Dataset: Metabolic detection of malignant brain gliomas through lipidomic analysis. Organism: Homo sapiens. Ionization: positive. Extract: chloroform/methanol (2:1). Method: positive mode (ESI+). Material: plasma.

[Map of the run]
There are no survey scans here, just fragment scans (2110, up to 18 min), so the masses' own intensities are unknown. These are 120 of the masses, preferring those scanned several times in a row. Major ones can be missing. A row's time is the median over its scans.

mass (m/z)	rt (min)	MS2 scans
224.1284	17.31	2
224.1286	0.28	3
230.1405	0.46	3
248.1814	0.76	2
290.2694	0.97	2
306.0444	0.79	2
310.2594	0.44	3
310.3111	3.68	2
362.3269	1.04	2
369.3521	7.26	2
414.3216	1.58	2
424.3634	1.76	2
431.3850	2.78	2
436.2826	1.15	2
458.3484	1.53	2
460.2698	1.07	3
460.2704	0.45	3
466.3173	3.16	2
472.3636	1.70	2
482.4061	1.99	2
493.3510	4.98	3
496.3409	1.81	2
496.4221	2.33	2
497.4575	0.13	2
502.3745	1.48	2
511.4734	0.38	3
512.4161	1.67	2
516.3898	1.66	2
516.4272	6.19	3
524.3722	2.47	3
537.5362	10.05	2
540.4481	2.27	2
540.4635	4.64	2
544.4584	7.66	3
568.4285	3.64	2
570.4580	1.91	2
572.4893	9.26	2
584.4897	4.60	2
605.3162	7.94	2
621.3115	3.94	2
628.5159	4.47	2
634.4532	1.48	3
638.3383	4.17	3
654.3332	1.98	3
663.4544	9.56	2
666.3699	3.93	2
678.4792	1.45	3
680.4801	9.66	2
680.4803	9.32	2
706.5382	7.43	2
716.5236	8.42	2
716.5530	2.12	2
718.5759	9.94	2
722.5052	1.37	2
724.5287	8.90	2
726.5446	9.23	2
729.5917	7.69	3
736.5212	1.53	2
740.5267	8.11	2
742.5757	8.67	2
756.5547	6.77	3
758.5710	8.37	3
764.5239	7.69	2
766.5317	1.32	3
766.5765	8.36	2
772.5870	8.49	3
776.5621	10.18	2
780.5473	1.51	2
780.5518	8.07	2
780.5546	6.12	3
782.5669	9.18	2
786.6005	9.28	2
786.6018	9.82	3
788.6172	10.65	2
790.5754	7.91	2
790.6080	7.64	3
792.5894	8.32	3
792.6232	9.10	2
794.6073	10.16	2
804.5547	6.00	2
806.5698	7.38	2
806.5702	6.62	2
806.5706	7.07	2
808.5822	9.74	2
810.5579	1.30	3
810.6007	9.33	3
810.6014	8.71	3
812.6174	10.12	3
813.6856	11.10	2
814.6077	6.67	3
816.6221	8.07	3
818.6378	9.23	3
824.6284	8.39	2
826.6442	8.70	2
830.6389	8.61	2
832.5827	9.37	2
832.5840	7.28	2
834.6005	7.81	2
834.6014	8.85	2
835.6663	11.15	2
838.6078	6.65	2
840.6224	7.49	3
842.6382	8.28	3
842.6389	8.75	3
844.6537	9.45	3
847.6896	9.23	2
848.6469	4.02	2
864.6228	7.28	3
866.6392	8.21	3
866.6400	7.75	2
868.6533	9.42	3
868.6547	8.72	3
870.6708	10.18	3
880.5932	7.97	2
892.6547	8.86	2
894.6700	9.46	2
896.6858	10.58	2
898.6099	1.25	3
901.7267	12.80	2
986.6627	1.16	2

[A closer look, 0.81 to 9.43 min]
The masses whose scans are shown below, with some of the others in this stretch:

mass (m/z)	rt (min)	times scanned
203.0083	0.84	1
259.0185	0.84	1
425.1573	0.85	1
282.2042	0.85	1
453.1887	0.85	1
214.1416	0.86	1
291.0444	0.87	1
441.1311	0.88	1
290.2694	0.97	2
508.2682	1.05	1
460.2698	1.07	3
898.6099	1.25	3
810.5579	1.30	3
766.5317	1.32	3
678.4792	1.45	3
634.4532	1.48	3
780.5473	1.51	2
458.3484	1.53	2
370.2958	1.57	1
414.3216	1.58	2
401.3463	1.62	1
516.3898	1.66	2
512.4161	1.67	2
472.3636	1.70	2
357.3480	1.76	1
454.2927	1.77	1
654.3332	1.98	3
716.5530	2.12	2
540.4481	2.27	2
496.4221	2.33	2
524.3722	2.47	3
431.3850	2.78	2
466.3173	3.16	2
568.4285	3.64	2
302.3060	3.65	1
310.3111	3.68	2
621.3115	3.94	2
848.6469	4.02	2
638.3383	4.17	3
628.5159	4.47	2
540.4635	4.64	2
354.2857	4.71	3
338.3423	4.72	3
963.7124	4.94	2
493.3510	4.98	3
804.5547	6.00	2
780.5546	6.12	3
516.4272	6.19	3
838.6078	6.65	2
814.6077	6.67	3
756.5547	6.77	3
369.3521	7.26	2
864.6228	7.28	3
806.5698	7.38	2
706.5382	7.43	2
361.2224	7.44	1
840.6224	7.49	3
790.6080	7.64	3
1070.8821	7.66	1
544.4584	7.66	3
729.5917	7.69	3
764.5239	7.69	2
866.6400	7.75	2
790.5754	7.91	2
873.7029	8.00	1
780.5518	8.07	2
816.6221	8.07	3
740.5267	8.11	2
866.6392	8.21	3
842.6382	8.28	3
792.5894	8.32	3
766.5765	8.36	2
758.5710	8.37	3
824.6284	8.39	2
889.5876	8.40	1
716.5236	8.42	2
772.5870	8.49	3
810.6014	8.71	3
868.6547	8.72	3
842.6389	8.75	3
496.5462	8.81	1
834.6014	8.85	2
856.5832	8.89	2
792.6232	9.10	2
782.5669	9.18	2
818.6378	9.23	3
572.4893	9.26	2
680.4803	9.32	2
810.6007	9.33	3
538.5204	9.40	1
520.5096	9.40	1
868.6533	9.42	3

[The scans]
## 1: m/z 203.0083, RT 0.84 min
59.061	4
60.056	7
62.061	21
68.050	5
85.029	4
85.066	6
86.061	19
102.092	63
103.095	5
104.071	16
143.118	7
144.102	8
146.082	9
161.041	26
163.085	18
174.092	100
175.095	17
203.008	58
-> No confident match or formula.

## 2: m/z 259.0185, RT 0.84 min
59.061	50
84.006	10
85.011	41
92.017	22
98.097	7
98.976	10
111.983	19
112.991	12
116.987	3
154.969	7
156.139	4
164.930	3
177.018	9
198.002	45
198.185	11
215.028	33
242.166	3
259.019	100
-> Likely formula C7H12N2O3S2 ([M+Na]+, ion C7H12N2NaO3S2+).
Peak assignments: 59.061 C2H7N2+ (loss of C5H5NaO3S2) | 84.006 CH3NNaO2+ (loss of C6H9NOS2) | 85.011 C4H5S+ (loss of C3H7N2NaO3S) | 92.017 C2H6NOS+ (loss of C5H6NNaO2S) | 98.097 C6H12N+ (loss of CNNaO3S2) | 111.983 C2H3NNaOS+ (loss of C5H9NO2S) | 198.002 C6H9NNaOS2+ (loss of CH3NO2) | 259.019 C7H12N2NaO3S2+ (precursor)
Ranked candidates for C7H12N2O3S2 [M+Na]+: NC(=O)CSSCC=CCOC(N)=O (in silico) (12%) | something else (88%)

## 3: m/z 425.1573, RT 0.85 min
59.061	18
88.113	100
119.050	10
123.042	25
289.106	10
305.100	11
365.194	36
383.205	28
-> Fragments with one fitting formula: 88.113 C5H14N+, 59.061 C2H7N2+.

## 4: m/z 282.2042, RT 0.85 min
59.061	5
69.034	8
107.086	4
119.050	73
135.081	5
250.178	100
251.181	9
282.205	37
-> Precursor loses CH4O to 250.178. Fragments with one fitting formula: 69.034 C4H5O+, 59.061 C2H7N2+.

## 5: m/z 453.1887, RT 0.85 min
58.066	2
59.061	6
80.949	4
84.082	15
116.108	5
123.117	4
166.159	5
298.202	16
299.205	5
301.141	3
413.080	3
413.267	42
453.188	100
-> Fragments with one fitting formula: 166.159 C11H20N+, 123.117 C9H15+, 116.108 C6H14NO+, 84.082 C5H10N+, 59.061 C2H7N2+. Often a marker: 84.082 (lysine or pipecolate immonium); isomers are possible.

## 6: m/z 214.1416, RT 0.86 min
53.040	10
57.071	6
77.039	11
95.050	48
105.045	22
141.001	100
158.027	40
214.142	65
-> The ion is C9H21NNaO3+. Another ion of the same compound would help confirm this. Some main peaks are unassigned, so the spectrum may be mixed.

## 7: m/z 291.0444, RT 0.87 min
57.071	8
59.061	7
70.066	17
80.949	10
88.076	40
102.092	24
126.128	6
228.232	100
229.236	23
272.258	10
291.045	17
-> Fragments with one fitting formula: 88.076 C4H10NO+, 70.066 C4H8N+, 59.061 C2H7N2+, 57.071 C4H9+. Often a marker: 70.066 (proline immonium); isomers are possible.

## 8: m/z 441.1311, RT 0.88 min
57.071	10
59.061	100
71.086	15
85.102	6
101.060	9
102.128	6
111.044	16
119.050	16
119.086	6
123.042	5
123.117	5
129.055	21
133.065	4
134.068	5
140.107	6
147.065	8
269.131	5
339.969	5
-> Fragments with one fitting formula: 129.055 C6H9O3+, 119.086 C9H11+, 111.044 C6H7O2+, 102.128 C6H16N+, 101.060 C5H9O2+, 85.102 C6H13+, 71.086 C5H11+, 59.061 C2H7N2+.

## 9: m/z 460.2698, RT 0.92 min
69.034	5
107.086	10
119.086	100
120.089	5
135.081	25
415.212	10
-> Fragments with one fitting formula: 119.086 C9H11+, 107.086 C8H11+, 69.034 C4H5O+.

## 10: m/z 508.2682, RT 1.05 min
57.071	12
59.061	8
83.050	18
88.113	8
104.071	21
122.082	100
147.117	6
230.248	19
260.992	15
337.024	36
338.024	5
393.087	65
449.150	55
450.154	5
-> Fragments with one fitting formula: 147.117 C11H15+, 122.082 C4H12NO3+, 104.071 C4H10NO2+, 88.113 C5H14N+, 83.050 C5H7O+, 57.071 C4H9+.

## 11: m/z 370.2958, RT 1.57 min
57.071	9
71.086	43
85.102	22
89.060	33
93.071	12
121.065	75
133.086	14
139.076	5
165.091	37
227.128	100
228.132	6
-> Likely formula C21H36O4 ([M+NH4]+, ion C21H40NO4+). Likely class: Phenol ethers.
Peak assignments: 57.071 C4H9+ | 71.086 C5H11+ | 85.102 C6H13+ | 93.071 C7H9+ | 121.065 C8H9O+ | 139.076 C8H11O2+ | 165.091 C10H13O2+
Ranked candidates for C21H36O4 [M+NH4]+: CCCCCCC(C)(C)c1ccc(OCCOCCOCCO)cc1 (29%) | something else (71%)

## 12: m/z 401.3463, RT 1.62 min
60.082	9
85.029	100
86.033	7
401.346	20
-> Best ion formula, uncertain: C23H46NO4+. What was isolated is the M+1 isotope of that ion.

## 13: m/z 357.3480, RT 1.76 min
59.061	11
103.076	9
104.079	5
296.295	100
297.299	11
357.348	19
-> Likely formula C21H44N2O2 ([M+H]+, ion C21H45N2O2+).

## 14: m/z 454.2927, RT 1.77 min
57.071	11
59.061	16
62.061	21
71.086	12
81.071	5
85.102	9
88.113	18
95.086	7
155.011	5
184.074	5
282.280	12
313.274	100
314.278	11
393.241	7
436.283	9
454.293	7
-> The ion is C21H45NO7P+.

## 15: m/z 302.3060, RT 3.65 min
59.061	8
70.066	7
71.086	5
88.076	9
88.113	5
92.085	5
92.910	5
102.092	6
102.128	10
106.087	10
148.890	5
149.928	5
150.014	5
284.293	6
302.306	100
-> The ion is C18H40NO2+.
Peak assignments: 70.066 C4H8N+ | 71.086 C5H11+ | 88.076 C4H10NO+ | 88.113 C5H14N+ | 102.092 C5H12NO+ | 102.128 C6H16N+ | 106.087 C4H12NO2+ (loss of C14H28) | 302.306 C18H40NO2+ (precursor)

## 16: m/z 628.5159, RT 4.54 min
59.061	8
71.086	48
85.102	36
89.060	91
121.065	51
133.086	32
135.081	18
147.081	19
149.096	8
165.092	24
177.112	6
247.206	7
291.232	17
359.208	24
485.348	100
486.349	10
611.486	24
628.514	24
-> Likely formula C36H66O7 ([M+NH4]+, ion C36H70NO7+).
Peak assignments: 71.086 C5H11+ | 85.102 C6H13+ | 121.065 C8H9O+ | 135.081 C9H11O+ | 147.081 C10H11O+ | 149.096 C10H13O+ | 165.092 C10H13O2+ | 247.206 C17H27O+ | 359.208 C18H31O7+ | 485.348 C27H49O7+ (loss of C9H21N) | 628.514 C36H70NO7+ (precursor)
Ranked candidates for C36H66O7 [M+NH4]+: CCCCCCCCCOCCOCCOCCOCCOCCOCCOc1ccc(CCCCCCCCC)cc1 (in silico) (9%) | CCCCCCCCCCCCCCCCCCc1ccc(OCCOCCOCCOCCOCCOCCO)cc1 (7%) | something else (84%)

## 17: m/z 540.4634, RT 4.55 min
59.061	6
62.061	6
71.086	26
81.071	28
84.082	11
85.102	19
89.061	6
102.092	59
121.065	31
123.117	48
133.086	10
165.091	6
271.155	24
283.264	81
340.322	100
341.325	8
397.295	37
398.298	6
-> The ion is C32H62NO5+.
Peak assignments: 71.086 C5H11+ | 81.071 C6H9+ | 85.102 C6H13+ | 121.065 C8H9O+ | 123.117 C9H15+ | 283.264 C18H35O2+ | 340.322 C21H42NO2+

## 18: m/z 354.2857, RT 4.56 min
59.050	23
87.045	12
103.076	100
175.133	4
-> Likely formula C17H36O6 ([M+NH4]+, ion C17H40NO6+). Likely class: Organooxygen compounds.
Peak assignments: 59.050 C3H7O+ | 87.045 C4H7O2+ | 103.076 C5H11O2+ | 175.133 C9H19O3+
Ranked candidates for C17H36O6 [M+NH4]+: CCCCOCCOCCOCOCCOCCOCCCC (42%) | something else (58%)

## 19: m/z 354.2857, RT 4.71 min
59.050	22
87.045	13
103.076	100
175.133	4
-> Likely formula C17H36O6 ([M+NH4]+, ion C17H40NO6+). Likely class: Organooxygen compounds.
Peak assignments: 59.050 C3H7O+ | 87.045 C4H7O2+ | 103.076 C5H11O2+ | 175.133 C9H19O3+
Ranked candidates for C17H36O6 [M+NH4]+: CCCCOCCOCCOCOCCOCCOCCCC (42%) | something else (58%)

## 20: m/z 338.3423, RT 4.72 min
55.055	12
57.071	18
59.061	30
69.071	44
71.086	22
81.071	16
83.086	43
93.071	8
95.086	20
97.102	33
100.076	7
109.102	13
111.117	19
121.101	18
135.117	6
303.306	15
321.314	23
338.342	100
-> Likely formula C22H43NO ([M+H]+, ion C22H44NO+).
Peak assignments: 55.055 C4H7+ | 57.071 C4H9+ | 69.071 C5H9+ | 71.086 C5H11+ | 81.071 C6H9+ | 83.086 C6H11+ | 93.071 C7H9+ | 95.086 C7H11+ | 97.102 C7H13+ | 100.076 C5H10NO+ | 109.102 C8H13+ | 111.117 C8H15+ | 121.101 C9H13+ | 135.117 C10H15+ | 303.306 C22H39+ (loss of H2O + NH3) | 338.342 C22H44NO+ (precursor)

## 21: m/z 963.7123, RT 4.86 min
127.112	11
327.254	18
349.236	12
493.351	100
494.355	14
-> The ion is C54H100NaO12+. Likely class: Glycerolipids.
Peak assignments: 127.112 C8H15O+ | 327.254 C19H35O4+ | 493.351 C27H50NaO6+

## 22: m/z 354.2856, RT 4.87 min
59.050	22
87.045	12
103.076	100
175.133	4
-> Likely formula C17H36O6 ([M+NH4]+, ion C17H40NO6+).
Peak assignments: 59.050 C3H7O+ | 87.045 C4H7O2+ | 103.076 C5H11O2+ | 175.133 C9H19O3+
Ranked candidates for C17H36O6 [M+NH4]+: CCCCOCCOCCOCOCCOCCOCCCC (42%) | something else (58%)

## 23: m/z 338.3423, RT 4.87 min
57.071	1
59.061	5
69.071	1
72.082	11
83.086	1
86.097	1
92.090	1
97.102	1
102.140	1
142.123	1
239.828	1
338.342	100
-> The ion is C22H44NO+.
Peak assignments: 57.071 C4H9+ | 69.071 C5H9+ | 72.082 C4H10N+ | 83.086 C6H11+ | 86.097 C5H12N+ | 97.102 C7H13+ | 142.123 C8H16NO+ (loss of C14H28) | 338.342 C22H44NO+ (precursor)

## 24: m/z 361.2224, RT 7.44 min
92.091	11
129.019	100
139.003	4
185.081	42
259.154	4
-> Likely Tributyl citrate, CCCCOC(=O)CC(O)(CC(=O)OCCCC)C(=O)OCCCC or a close isomer (C18H32O7, [M+H]+). Likely class: Carboxylic acids and derivatives.
Peak assignments: 129.019 C5H5O4+ | 185.081 C9H13O4+ (loss of C9H20O3)
Ranked candidates for C18H32O7 [M+H]+: Tributyl citrate, CCCCOC(=O)CC(O)(CC(=O)OCCCC)C(=O)OCCCC (40%) | tris(2-methylpropyl) 2-hydroxypropane-1,2,3-tricarboxylate, CC(C)COC(=O)CC(O)(CC(=O)OCC(C)C)C(=O)OCC(C)C (5%) | something else (55%)

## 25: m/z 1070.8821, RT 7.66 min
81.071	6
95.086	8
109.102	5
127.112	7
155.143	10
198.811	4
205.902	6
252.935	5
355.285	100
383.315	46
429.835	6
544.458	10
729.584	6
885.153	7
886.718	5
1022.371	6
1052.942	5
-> The ion is C62H120NO12+. Another ion of the same compound would help confirm this.

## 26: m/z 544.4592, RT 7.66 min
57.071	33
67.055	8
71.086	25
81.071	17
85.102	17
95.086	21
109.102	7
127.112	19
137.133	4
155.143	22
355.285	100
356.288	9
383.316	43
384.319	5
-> The ion is C31H62NO6+. Likely class: Glycerolipids.
Peak assignments: 57.071 C4H9+ | 67.055 C5H7+ | 71.086 C5H11+ | 81.071 C6H9+ | 85.102 C6H13+ | 95.086 C7H11+ | 109.102 C8H13+ | 127.112 C8H15O+ | 137.133 C10H17+ | 155.143 C10H19O+

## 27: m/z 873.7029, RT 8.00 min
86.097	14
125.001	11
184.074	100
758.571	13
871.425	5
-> Likely formula C49H94NO8P ([M+NH4]+, ion C49H98N2O8P+).
Peak assignments: 86.097 C5H12N+ | 125.001 C2H6O4P+ | 184.074 C5H15NO4P+ | 758.571 C42H81NO8P+ (loss of C7H17N)

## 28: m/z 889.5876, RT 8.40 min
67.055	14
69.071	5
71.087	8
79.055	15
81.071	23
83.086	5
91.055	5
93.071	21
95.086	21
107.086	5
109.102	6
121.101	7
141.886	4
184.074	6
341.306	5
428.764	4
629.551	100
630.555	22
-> Fragments with one fitting formula: 121.101 C9H13+, 109.102 C8H13+, 95.086 C7H11+, 93.071 C7H9+, 83.086 C6H11+, 81.071 C6H9+, 79.055 C6H7+, 67.055 C5H7+.

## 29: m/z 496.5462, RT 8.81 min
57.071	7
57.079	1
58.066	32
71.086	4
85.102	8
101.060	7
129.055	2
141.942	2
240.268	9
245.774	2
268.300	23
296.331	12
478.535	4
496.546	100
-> The ion is C33H70NO+. A better scan would help confirm this.

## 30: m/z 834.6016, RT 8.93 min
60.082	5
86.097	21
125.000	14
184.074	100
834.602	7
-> phosphatidylcholine; PC 40:6; C48H84NO8P; [M+H]+. Sum composition; the individual chains are not resolved.
Peak assignments: 60.082 C3H10N+ | 86.097 C5H12N+ | 125.000 C2H6O4P+ | 184.074 C5H15NO4P+ | 834.602 C48H85NO8P+ (precursor)

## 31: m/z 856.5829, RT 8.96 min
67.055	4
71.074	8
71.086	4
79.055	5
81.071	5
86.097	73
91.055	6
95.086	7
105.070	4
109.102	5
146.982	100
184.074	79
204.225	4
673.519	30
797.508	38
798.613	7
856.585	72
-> Appears at about the same time as scan 30, and the two masses fit one molecule, C48H84NO8P, as [M+H]+ there and [M+Na]+ here. So this ion is probably C48H84NNaO8P+.
Peak assignments: 67.055 C5H7+ | 71.086 C5H11+ | 79.055 C6H7+ | 81.071 C6H9+ | 86.097 C5H12N+ | 91.055 C7H7+ | 95.086 C7H11+ | 105.070 C8H9+ | 109.102 C8H13+ | 146.982 C2H5NaO4P+ | 856.585 C48H84NNaO8P+ (precursor)

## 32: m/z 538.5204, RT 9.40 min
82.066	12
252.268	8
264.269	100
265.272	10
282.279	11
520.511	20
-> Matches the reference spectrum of Cer 18:1;O2/16:0: C34H67NO3, ion [M+H]+.
Peak assignments: 82.066 C5H8N+ | 520.511 C34H66NO2+ (loss of H2O)

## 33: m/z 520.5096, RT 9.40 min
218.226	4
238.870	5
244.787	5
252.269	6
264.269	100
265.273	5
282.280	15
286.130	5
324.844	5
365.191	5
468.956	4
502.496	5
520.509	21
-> Comes out with scan 32, and the two masses fit one molecule, C34H67NO3, as [M+H]+ there and [M+H-H2O]+ here. The ion is then C34H66NO2+.
Peak assignments: 264.269 C18H34N+ | 282.280 C18H36NO+ | 520.509 C34H66NO2+ (precursor)

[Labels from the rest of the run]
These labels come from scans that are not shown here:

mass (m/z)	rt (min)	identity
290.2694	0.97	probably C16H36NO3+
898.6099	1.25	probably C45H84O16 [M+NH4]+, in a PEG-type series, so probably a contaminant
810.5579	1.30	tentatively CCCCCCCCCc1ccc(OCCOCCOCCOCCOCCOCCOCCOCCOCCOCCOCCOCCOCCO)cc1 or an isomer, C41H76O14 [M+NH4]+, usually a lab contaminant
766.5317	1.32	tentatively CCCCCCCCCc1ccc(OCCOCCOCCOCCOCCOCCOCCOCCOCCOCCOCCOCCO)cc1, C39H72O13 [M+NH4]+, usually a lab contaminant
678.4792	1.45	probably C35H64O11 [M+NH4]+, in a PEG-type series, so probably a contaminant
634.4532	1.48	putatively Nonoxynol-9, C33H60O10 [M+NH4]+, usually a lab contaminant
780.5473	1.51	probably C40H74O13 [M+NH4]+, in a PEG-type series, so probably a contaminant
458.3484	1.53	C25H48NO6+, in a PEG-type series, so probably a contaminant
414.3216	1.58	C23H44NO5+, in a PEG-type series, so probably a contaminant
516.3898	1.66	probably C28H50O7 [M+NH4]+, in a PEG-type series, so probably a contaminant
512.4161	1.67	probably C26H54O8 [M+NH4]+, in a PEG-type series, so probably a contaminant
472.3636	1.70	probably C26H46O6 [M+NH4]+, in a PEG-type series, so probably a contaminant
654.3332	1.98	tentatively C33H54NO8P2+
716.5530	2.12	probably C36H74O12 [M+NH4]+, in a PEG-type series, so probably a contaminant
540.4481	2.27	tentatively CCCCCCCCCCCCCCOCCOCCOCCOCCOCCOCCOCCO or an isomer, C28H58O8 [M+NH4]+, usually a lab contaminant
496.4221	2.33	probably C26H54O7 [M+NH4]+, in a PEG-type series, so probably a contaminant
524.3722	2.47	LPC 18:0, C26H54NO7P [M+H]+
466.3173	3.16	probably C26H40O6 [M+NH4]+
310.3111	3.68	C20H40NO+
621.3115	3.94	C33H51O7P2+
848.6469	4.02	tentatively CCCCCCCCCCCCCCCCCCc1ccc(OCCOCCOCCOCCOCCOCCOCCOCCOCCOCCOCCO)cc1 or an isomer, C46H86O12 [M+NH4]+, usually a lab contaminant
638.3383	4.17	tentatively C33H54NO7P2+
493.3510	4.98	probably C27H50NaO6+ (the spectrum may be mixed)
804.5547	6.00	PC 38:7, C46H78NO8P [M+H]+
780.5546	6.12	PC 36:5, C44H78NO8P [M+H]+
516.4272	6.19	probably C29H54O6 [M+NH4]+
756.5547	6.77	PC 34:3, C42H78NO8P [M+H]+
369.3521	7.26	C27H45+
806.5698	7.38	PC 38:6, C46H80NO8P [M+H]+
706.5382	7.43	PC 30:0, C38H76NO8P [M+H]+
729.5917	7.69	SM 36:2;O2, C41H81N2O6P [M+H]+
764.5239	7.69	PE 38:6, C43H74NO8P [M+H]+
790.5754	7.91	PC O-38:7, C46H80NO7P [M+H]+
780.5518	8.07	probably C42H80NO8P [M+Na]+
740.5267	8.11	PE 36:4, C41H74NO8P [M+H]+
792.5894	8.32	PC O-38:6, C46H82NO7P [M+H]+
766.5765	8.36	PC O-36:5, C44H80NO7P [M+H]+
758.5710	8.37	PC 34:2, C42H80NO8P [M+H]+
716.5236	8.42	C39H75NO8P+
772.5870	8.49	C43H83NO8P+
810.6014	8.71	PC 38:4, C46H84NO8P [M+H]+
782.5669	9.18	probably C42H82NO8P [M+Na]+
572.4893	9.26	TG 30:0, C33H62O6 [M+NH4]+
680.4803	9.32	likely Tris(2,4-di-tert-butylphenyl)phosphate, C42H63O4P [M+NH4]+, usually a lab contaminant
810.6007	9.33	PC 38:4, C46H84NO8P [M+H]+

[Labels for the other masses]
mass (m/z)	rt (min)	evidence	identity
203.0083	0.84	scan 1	unassigned
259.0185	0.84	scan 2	probably C7H12N2O3S2 [M+Na]+
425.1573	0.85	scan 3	unassigned
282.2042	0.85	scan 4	unassigned
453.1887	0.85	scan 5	unassigned
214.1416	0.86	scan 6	probably C9H21NNaO3+ (the spectrum may be mixed)
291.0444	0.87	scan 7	unassigned
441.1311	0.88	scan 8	unassigned
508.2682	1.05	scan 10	unassigned
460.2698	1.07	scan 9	unassigned
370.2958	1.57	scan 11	probably C21H36O4 [M+NH4]+, in a PEG-type series, so probably a contaminant
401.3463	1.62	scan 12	perhaps an isotope peak of C23H46NO4+
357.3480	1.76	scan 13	probably C21H44N2O2 [M+H]+
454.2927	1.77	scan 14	probably C21H45NO7P+
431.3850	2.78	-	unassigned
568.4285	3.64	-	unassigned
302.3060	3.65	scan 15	C18H40NO2+
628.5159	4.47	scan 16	probably C36H66O7 [M+NH4]+, in a PEG-type series, so probably a contaminant
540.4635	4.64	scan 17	C32H62NO5+, in a PEG-type series, so probably a contaminant
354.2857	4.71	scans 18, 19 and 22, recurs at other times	probably C17H36O6 [M+NH4]+ (perhaps background, or a peak's tail)
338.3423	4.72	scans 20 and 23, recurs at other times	probably C22H43NO [M+H]+ (perhaps background, or a peak's tail)
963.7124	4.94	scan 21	C54H100NaO12+
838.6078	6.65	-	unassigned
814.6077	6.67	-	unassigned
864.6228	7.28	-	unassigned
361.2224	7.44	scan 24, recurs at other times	likely Tributyl citrate or an isomer, C18H32O7 [M+H]+, usually a lab contaminant (perhaps background, or a peak's tail)
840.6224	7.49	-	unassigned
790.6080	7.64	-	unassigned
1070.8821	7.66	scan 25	probably C62H120NO12+
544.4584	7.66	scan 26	C31H62NO6+
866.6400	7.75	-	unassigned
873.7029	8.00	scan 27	probably C49H94NO8P [M+NH4]+
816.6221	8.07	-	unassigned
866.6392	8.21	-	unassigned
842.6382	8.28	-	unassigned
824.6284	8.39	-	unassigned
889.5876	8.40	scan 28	unassigned
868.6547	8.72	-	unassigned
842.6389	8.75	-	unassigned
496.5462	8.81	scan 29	probably C33H70NO+
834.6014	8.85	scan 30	PC 40:6, C48H84NO8P [M+H]+
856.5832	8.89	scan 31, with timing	probably [M+Na]+ of the molecule that gives 834.6014 (PC 40:6)
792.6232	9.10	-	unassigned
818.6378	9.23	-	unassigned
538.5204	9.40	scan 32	putatively Cer 18:1;O2/16:0, C34H67NO3 [M+H]+
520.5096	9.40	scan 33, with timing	probably [M+H-H2O]+ of the molecule that gives 538.5204 (putatively Cer 18:1;O2/16:0)
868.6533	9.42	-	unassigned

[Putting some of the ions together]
- At 8.85 min, 2 masses probably come from one molecule, PC 40:6 (C48H84NO8P): 834.6014 [M+H]+ and 856.5832 [M+Na]+.
- At 9.40 min, 2 masses probably come from one molecule, putatively Cer 18:1;O2/16:0 (C34H67NO3): 538.5204 [M+H]+ and 520.5096 [M+H-H2O]+.